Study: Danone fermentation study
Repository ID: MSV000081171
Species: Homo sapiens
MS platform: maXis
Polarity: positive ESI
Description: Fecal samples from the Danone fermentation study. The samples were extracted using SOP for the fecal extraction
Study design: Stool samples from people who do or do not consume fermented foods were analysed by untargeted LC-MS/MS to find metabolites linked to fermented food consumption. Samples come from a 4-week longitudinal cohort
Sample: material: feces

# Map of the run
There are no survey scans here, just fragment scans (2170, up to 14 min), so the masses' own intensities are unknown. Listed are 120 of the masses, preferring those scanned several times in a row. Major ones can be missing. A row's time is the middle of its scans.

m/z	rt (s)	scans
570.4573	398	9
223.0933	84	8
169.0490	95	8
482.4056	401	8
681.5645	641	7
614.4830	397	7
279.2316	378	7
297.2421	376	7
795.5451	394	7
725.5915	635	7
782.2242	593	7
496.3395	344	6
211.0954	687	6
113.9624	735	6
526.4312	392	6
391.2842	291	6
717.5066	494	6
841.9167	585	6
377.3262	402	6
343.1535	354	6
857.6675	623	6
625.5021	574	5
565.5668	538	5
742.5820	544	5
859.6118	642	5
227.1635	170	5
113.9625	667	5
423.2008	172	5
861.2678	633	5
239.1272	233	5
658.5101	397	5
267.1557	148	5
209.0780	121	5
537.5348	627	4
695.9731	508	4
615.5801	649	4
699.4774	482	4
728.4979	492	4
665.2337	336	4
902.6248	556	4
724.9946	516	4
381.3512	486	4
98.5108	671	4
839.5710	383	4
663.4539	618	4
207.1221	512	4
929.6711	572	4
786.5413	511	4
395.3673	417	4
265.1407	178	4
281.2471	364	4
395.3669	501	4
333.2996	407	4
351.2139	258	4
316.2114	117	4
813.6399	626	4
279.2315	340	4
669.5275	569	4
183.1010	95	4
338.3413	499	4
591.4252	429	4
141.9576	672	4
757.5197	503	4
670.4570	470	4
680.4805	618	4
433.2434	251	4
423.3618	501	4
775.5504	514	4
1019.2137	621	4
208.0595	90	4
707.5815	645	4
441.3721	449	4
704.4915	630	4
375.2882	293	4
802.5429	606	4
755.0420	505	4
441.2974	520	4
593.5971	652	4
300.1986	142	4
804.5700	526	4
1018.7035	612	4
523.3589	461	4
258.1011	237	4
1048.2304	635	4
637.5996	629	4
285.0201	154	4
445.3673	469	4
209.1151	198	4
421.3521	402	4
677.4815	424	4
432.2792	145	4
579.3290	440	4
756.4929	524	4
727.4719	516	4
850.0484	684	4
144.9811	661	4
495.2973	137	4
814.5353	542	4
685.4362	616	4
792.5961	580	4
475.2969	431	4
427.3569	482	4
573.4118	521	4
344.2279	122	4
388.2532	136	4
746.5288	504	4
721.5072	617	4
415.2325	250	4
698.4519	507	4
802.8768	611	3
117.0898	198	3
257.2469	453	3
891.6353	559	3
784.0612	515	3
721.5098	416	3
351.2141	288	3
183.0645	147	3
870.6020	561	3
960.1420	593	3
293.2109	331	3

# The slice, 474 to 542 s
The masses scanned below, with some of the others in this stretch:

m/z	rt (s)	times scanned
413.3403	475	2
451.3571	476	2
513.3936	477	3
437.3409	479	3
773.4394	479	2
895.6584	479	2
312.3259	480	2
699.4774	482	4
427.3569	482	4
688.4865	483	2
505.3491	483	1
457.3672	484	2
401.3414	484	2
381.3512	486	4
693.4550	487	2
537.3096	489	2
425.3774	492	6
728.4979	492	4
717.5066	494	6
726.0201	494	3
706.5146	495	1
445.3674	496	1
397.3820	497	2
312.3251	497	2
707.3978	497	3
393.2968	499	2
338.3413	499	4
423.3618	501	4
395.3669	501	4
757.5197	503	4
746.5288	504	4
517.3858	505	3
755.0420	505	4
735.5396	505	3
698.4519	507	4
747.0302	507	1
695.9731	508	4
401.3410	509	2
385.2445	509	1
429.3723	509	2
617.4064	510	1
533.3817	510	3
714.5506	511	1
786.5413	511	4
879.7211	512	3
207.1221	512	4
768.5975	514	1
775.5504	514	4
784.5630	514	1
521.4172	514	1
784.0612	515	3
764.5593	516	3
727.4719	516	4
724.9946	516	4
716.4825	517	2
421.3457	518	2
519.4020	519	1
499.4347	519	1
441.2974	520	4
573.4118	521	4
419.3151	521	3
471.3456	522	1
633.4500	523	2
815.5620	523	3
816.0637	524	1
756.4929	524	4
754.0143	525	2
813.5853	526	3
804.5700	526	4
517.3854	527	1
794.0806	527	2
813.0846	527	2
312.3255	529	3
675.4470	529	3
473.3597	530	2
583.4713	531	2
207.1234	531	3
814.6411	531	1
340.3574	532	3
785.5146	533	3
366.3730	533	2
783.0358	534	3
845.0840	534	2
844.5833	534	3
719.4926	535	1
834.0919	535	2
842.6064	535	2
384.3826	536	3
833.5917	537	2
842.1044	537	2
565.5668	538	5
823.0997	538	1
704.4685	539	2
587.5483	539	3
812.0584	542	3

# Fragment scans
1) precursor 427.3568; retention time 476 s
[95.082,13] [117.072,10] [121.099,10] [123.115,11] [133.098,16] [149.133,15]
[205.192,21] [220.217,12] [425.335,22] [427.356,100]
Ion formula probably C29H47O2+.

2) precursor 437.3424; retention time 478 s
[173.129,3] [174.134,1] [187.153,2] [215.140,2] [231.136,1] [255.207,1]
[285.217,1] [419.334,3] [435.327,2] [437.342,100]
Ion formula probably C30H45O2+. A better scan would help confirm this.

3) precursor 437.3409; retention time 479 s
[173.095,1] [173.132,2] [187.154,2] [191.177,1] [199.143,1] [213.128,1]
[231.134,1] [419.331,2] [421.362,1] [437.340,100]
Ion formula probably C30H45O2+.

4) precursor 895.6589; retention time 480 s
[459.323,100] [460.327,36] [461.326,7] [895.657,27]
Ion formula probably C60H88NaO4+.

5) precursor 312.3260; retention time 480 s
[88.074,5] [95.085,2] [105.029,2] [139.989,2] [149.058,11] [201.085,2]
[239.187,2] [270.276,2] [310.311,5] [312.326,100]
Ion formula probably C20H42NO+.

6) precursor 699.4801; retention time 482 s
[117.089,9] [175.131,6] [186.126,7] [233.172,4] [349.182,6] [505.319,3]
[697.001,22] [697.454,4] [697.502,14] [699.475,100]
Ion formula probably C40H68NaO8+. Another ion of the same compound would help confirm this.

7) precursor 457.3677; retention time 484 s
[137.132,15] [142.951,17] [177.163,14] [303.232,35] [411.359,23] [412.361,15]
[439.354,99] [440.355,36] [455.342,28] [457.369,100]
Ion formula C30H49O3+; adduct and structure open.

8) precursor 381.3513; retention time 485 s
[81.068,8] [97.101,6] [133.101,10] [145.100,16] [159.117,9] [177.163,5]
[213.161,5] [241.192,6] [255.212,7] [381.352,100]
C28H45+; most likely C28H48O2 as [M+H-2H2O]+. No structure assigned.
Possible structures for C28H48O2 [M+H-2H2O]+ (probability): CC(C)C(C)CCC(C)C1CCC2C3C(O)C=C4CC(O)CCC4(C)C3CCC12C (0.10) | none of these (0.90)
Peak assignments: 81.068 C6H9+ | 97.101 C7H13+ | 133.101 C10H13+ | 145.100 C11H13+ | 159.117 C12H15+ | 177.163 C13H21+

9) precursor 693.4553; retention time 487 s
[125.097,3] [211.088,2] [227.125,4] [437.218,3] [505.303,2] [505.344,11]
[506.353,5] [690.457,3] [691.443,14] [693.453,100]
Ion formula C37H66NaO10+; adduct and structure open. A better scan would help confirm this.

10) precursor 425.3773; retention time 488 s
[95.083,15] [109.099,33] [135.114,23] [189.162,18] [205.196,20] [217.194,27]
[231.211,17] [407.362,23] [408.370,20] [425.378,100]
Ion formula C30H49O+; adduct and structure open. A better scan would help confirm this.

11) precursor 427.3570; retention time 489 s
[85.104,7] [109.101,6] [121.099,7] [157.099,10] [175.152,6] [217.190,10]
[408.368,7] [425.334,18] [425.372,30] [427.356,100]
Ion formula probably C29H47O2+. A better scan would help confirm this.

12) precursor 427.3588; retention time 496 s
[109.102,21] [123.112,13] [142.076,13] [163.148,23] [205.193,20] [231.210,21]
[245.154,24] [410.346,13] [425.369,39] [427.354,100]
Ion formula C29H47O2+; adduct and structure open. A better scan would help confirm this.

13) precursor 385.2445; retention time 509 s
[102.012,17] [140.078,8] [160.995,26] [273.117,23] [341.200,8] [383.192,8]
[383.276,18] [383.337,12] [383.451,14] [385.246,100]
Ion formula probably C19H37N4S2+.

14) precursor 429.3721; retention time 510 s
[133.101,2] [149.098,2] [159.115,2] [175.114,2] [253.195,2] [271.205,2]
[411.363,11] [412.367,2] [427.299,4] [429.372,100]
Ion formula C29H49O2+; adduct and structure open. A better scan would help confirm this.

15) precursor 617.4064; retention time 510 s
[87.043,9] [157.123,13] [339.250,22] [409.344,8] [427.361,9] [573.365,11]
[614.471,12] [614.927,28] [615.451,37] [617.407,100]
Ion formula probably C36H57O8+. A better scan would help confirm this.

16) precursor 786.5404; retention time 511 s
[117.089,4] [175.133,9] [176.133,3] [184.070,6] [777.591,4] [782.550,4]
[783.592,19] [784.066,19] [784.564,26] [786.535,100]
Ion formula probably C46H77NO7P+. A better scan would help confirm this.

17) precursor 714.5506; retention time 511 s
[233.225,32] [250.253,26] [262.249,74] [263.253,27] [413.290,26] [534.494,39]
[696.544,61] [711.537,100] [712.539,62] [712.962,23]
Ion formula C40H76NO9+; adduct and structure open. A better scan would help confirm this.

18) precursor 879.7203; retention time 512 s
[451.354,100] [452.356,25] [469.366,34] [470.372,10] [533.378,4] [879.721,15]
Ion formula probably C58H96NaO4+.

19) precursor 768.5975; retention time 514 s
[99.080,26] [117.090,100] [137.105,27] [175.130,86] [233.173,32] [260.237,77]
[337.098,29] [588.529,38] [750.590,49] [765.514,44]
Probably HexCer 38:3;O3, C44H81NO9, as [M+H]+.
Peak assignments: 99.080 C6H11O+ | 117.090 C6H13O2+ | 233.173 C12H25O4+ | 260.237 C18H30N+ | 750.590 C44H80NO8+ (loss of H2O)

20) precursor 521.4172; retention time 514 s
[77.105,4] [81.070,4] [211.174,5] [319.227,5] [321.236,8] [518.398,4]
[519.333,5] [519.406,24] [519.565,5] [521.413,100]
Ion formula probably C30H58NaO5+. Another ion of the same compound would help confirm this.

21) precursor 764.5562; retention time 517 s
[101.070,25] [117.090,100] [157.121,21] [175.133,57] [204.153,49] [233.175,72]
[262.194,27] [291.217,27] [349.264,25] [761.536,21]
Tentatively the lipid PC 36:4 (C44H80NO8P, [M+H-H2O]+). A better scan would help confirm this.
Peak assignments: 117.090 C6H13O2+ | 157.121 C9H17O2+ | 175.133 C9H19O3+ | 233.175 C12H25O4+

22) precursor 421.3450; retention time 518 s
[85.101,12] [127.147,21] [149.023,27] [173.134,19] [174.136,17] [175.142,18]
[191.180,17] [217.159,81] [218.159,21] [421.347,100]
Ion formula probably C30H45O+.
Peak assignments: 85.101 C6H13+ | 127.147 C9H19+ | 191.180 C14H23+ | 217.159 C15H21O+ | 421.347 C30H45O+ (precursor)

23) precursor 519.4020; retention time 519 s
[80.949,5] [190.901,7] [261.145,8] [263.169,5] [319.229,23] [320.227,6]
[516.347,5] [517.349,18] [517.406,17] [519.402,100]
Ion formula probably C32H55O5+. A better scan would help confirm this.

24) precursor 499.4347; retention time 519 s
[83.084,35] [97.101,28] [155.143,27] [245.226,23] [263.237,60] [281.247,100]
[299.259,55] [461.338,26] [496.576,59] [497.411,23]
Ion formula probably C30H59O5+.
Peak assignments: 83.084 C6H11+ | 97.101 C7H13+ | 155.143 C10H19O+ | 245.226 C18H29+ | 263.237 C18H31O+ | 281.247 C18H33O2+ | 299.259 C18H35O3+

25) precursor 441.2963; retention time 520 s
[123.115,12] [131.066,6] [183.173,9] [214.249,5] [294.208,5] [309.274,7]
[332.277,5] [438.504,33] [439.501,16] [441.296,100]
Ion formula probably C26H42NaO4+. A better scan would help confirm this.

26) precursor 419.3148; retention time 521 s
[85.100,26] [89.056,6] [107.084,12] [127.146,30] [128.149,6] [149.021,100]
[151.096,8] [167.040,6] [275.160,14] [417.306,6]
C26H43O4+; most likely C26H42O4 as [M+H]+. No structure assigned. Some main peaks are unassigned, so the spectrum may be mixed.

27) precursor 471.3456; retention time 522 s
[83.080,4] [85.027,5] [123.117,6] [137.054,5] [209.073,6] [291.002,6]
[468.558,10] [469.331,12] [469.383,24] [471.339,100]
Small ions: 123.117 C9H15+.

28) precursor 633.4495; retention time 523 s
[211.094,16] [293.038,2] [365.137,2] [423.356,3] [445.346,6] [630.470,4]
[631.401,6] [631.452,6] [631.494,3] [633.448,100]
C39H62NaO5+; most likely C39H62O5 as [M+Na]+. No structure assigned. Another ion of the same compound would help confirm this.
Peak assignments: 365.137 C20H22NaO5+ | 423.356 C28H48NaO+ | 633.448 C39H62NaO5+ (precursor)

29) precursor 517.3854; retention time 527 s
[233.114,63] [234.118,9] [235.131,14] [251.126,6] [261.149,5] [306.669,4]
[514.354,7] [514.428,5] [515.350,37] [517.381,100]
C30H54NaO5+; most likely C30H54O5 as [M+Na]+. No structure assigned. A better scan would help confirm this.
Peak assignments: 233.114 C12H18NaO3+ | 261.149 C16H21O3+ | 517.381 C30H54NaO5+ (precursor)

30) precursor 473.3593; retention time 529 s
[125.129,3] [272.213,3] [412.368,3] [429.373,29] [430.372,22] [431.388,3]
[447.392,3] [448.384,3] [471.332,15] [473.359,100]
Ion formula probably C30H49O4+. A better scan would help confirm this.

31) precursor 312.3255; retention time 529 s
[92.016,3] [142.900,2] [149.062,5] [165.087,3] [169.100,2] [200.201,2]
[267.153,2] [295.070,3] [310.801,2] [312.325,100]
Ion formula probably C20H42NO+.

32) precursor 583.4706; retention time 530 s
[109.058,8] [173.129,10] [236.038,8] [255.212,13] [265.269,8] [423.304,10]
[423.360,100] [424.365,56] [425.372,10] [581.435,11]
Ion formula probably C38H63O4+.
Peak assignments: 423.360 C30H47O+ | 424.365 C30H48O+•

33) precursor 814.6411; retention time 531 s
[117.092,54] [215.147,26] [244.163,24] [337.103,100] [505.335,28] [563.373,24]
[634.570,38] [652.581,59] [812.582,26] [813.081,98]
Ion formula probably C46H88NO10+.

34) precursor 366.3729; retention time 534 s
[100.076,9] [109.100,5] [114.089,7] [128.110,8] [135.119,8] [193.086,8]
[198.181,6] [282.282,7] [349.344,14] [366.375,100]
Probably FA 24:1 amide, C24H47NO, as [M+H]+.

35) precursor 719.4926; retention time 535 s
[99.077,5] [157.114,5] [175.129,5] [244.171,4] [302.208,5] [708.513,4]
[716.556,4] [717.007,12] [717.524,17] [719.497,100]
Unassigned.

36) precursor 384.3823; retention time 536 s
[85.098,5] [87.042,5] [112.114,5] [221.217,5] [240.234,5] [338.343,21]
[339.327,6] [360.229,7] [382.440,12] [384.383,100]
Ion formula C24H50NO2+; adduct and structure open.

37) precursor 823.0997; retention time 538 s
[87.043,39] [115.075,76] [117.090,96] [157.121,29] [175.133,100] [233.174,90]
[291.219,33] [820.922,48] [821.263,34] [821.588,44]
Small ions: 115.075 C6H11O2+, 87.043 C4H7O2+.

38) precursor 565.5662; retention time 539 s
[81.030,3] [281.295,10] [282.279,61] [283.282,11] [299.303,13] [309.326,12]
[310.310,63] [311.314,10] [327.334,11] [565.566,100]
Likely N-[2-(hexadecanoylamino)ethyl]octadecanamide, CCCCCCCCCCCCCCCCCC(=O)NCCNC(=O)CCCCCCCCCCCCCCC or a close isomer (C36H72N2O2, [M+H]+). Likely class: Fatty Acyls.
Peak assignments: 281.295 C18H37N2+ | 282.279 C18H36NO+ | 299.303 C18H39N2O+ | 309.326 C20H41N2+ | 310.310 C20H40NO+ | 327.334 C20H43N2O+ | 565.566 C36H73N2O2+ (precursor)

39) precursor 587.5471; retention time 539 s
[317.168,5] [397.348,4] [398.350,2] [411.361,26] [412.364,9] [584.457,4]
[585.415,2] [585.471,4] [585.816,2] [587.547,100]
Comes out with scan 38, and together they fit one molecule, C36H72N2O2, as [M+H]+ there and [M+Na]+ here. The ion is then C36H72N2NaO2+.

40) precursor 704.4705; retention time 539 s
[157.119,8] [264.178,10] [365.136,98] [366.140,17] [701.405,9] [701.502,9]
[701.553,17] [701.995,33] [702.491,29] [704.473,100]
No annotation.

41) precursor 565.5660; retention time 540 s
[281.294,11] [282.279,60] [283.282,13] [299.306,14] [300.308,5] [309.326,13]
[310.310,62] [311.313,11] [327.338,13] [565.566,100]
Likely N-[2-(hexadecanoylamino)ethyl]octadecanamide, CCCCCCCCCCCCCCCCCC(=O)NCCNC(=O)CCCCCCCCCCCCCCC or a close isomer (C36H72N2O2, [M+H]+). Likely class: Fatty Acyls.
Peak assignments: 281.294 C18H37N2+ | 282.279 C18H36NO+ | 299.306 C18H39N2O+ | 309.326 C20H41N2+ | 310.310 C20H40NO+ | 327.338 C20H43N2O+ | 565.566 C36H73N2O2+ (precursor)

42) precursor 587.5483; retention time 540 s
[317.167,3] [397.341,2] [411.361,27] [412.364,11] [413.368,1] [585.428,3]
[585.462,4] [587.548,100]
Comes out with scan 38, and the two masses fit one molecule, C36H72N2O2, as [M+H]+ there and [M+Na]+ here. The ion is then C36H72N2NaO2+.

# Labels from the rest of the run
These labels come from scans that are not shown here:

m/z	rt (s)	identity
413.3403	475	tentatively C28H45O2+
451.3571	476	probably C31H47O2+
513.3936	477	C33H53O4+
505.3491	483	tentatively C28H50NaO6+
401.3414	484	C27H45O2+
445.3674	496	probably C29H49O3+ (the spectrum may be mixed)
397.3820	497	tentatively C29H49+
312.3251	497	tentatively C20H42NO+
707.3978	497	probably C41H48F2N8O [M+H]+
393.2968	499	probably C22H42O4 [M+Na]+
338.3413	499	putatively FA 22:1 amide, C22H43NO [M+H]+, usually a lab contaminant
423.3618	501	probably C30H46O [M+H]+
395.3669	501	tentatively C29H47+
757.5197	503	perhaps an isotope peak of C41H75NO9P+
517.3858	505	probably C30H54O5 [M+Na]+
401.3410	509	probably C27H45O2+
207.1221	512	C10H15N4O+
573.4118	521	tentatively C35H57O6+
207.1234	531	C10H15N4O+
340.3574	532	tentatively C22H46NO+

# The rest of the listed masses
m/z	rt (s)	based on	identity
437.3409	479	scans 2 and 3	tentatively C30H45O2+
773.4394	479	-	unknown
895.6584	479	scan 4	tentatively C60H88NaO4+
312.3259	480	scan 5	tentatively C20H42NO+
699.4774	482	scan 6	tentatively C40H68NaO8+
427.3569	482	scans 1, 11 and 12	tentatively C29H47O2+
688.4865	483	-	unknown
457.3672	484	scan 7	probably C30H49O3+
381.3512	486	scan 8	probably C28H48O2 [M+H-2H2O]+
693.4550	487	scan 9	probably C37H66NaO10+
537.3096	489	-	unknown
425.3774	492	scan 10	probably C30H49O+
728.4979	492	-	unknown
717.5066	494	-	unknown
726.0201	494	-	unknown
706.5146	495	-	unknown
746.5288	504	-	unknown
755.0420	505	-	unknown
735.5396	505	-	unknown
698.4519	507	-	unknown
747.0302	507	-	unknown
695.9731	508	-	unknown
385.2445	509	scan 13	tentatively C19H37N4S2+
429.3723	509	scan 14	probably C29H49O2+
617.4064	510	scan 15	tentatively C36H57O8+
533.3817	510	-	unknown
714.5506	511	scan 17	probably C40H76NO9+
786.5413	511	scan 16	tentatively C46H77NO7P+
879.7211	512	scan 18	tentatively C58H96NaO4+
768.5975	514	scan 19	likely HexCer 38:3;O3, C44H81NO9 [M+H]+
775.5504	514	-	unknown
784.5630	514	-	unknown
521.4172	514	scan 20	tentatively C30H58NaO5+
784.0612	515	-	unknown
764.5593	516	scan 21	tentatively PC 36:4, C44H80NO8P [M+H-H2O]+
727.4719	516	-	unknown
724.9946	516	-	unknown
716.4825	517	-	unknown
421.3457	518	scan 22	tentatively C30H45O+
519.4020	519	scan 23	tentatively C32H55O5+
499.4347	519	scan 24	tentatively C30H59O5+
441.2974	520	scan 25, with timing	probably [M+Na]+ of the molecule that gives 419.3151 (C26H42O4)
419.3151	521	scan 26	probably C26H42O4 [M+H]+ (the spectrum may be mixed)
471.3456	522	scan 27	unknown
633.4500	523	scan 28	probably C39H62O5 [M+Na]+
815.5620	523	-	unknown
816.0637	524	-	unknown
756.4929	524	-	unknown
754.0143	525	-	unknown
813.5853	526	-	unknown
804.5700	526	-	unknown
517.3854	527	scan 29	probably C30H54O5 [M+Na]+
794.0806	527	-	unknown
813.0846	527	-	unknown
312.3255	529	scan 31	tentatively C20H42NO+
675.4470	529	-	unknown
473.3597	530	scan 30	tentatively C30H49O4+
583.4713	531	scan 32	tentatively C38H63O4+
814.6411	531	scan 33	tentatively C46H88NO10+
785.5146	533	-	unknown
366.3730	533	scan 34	likely FA 24:1 amide, C24H47NO [M+H]+, usually a lab contaminant
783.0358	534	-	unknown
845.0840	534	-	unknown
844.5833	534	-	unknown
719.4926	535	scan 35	unknown
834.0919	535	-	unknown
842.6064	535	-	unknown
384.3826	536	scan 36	probably C24H50NO2+
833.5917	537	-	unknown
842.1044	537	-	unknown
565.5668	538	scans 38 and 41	likely N-[2-(hexadecanoylamino)ethyl]octadecanamide or an isomer, C36H72N2O2 [M+H]+, usually a lab contaminant
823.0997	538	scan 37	unknown
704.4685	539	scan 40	unknown
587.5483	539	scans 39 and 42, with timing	probably [M+Na]+ of the molecule that gives 565.5668 (likely N-[2-(hexadecanoylamino)ethyl]octadecanamide or an isomer), usually a lab contaminant
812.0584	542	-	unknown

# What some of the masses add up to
- At 521 s, 2 masses probably come from one molecule, C26H42O4: 419.3151 [M+H]+ and 441.2974 [M+Na]+.
- At 538 s, 2 masses probably come from one molecule, likely N-[2-(hexadecanoylamino)ethyl]octadecanamide or an isomer (C36H72N2O2), usually a lab contaminant: 565.5668 [M+H]+ and 587.5483 [M+Na]+.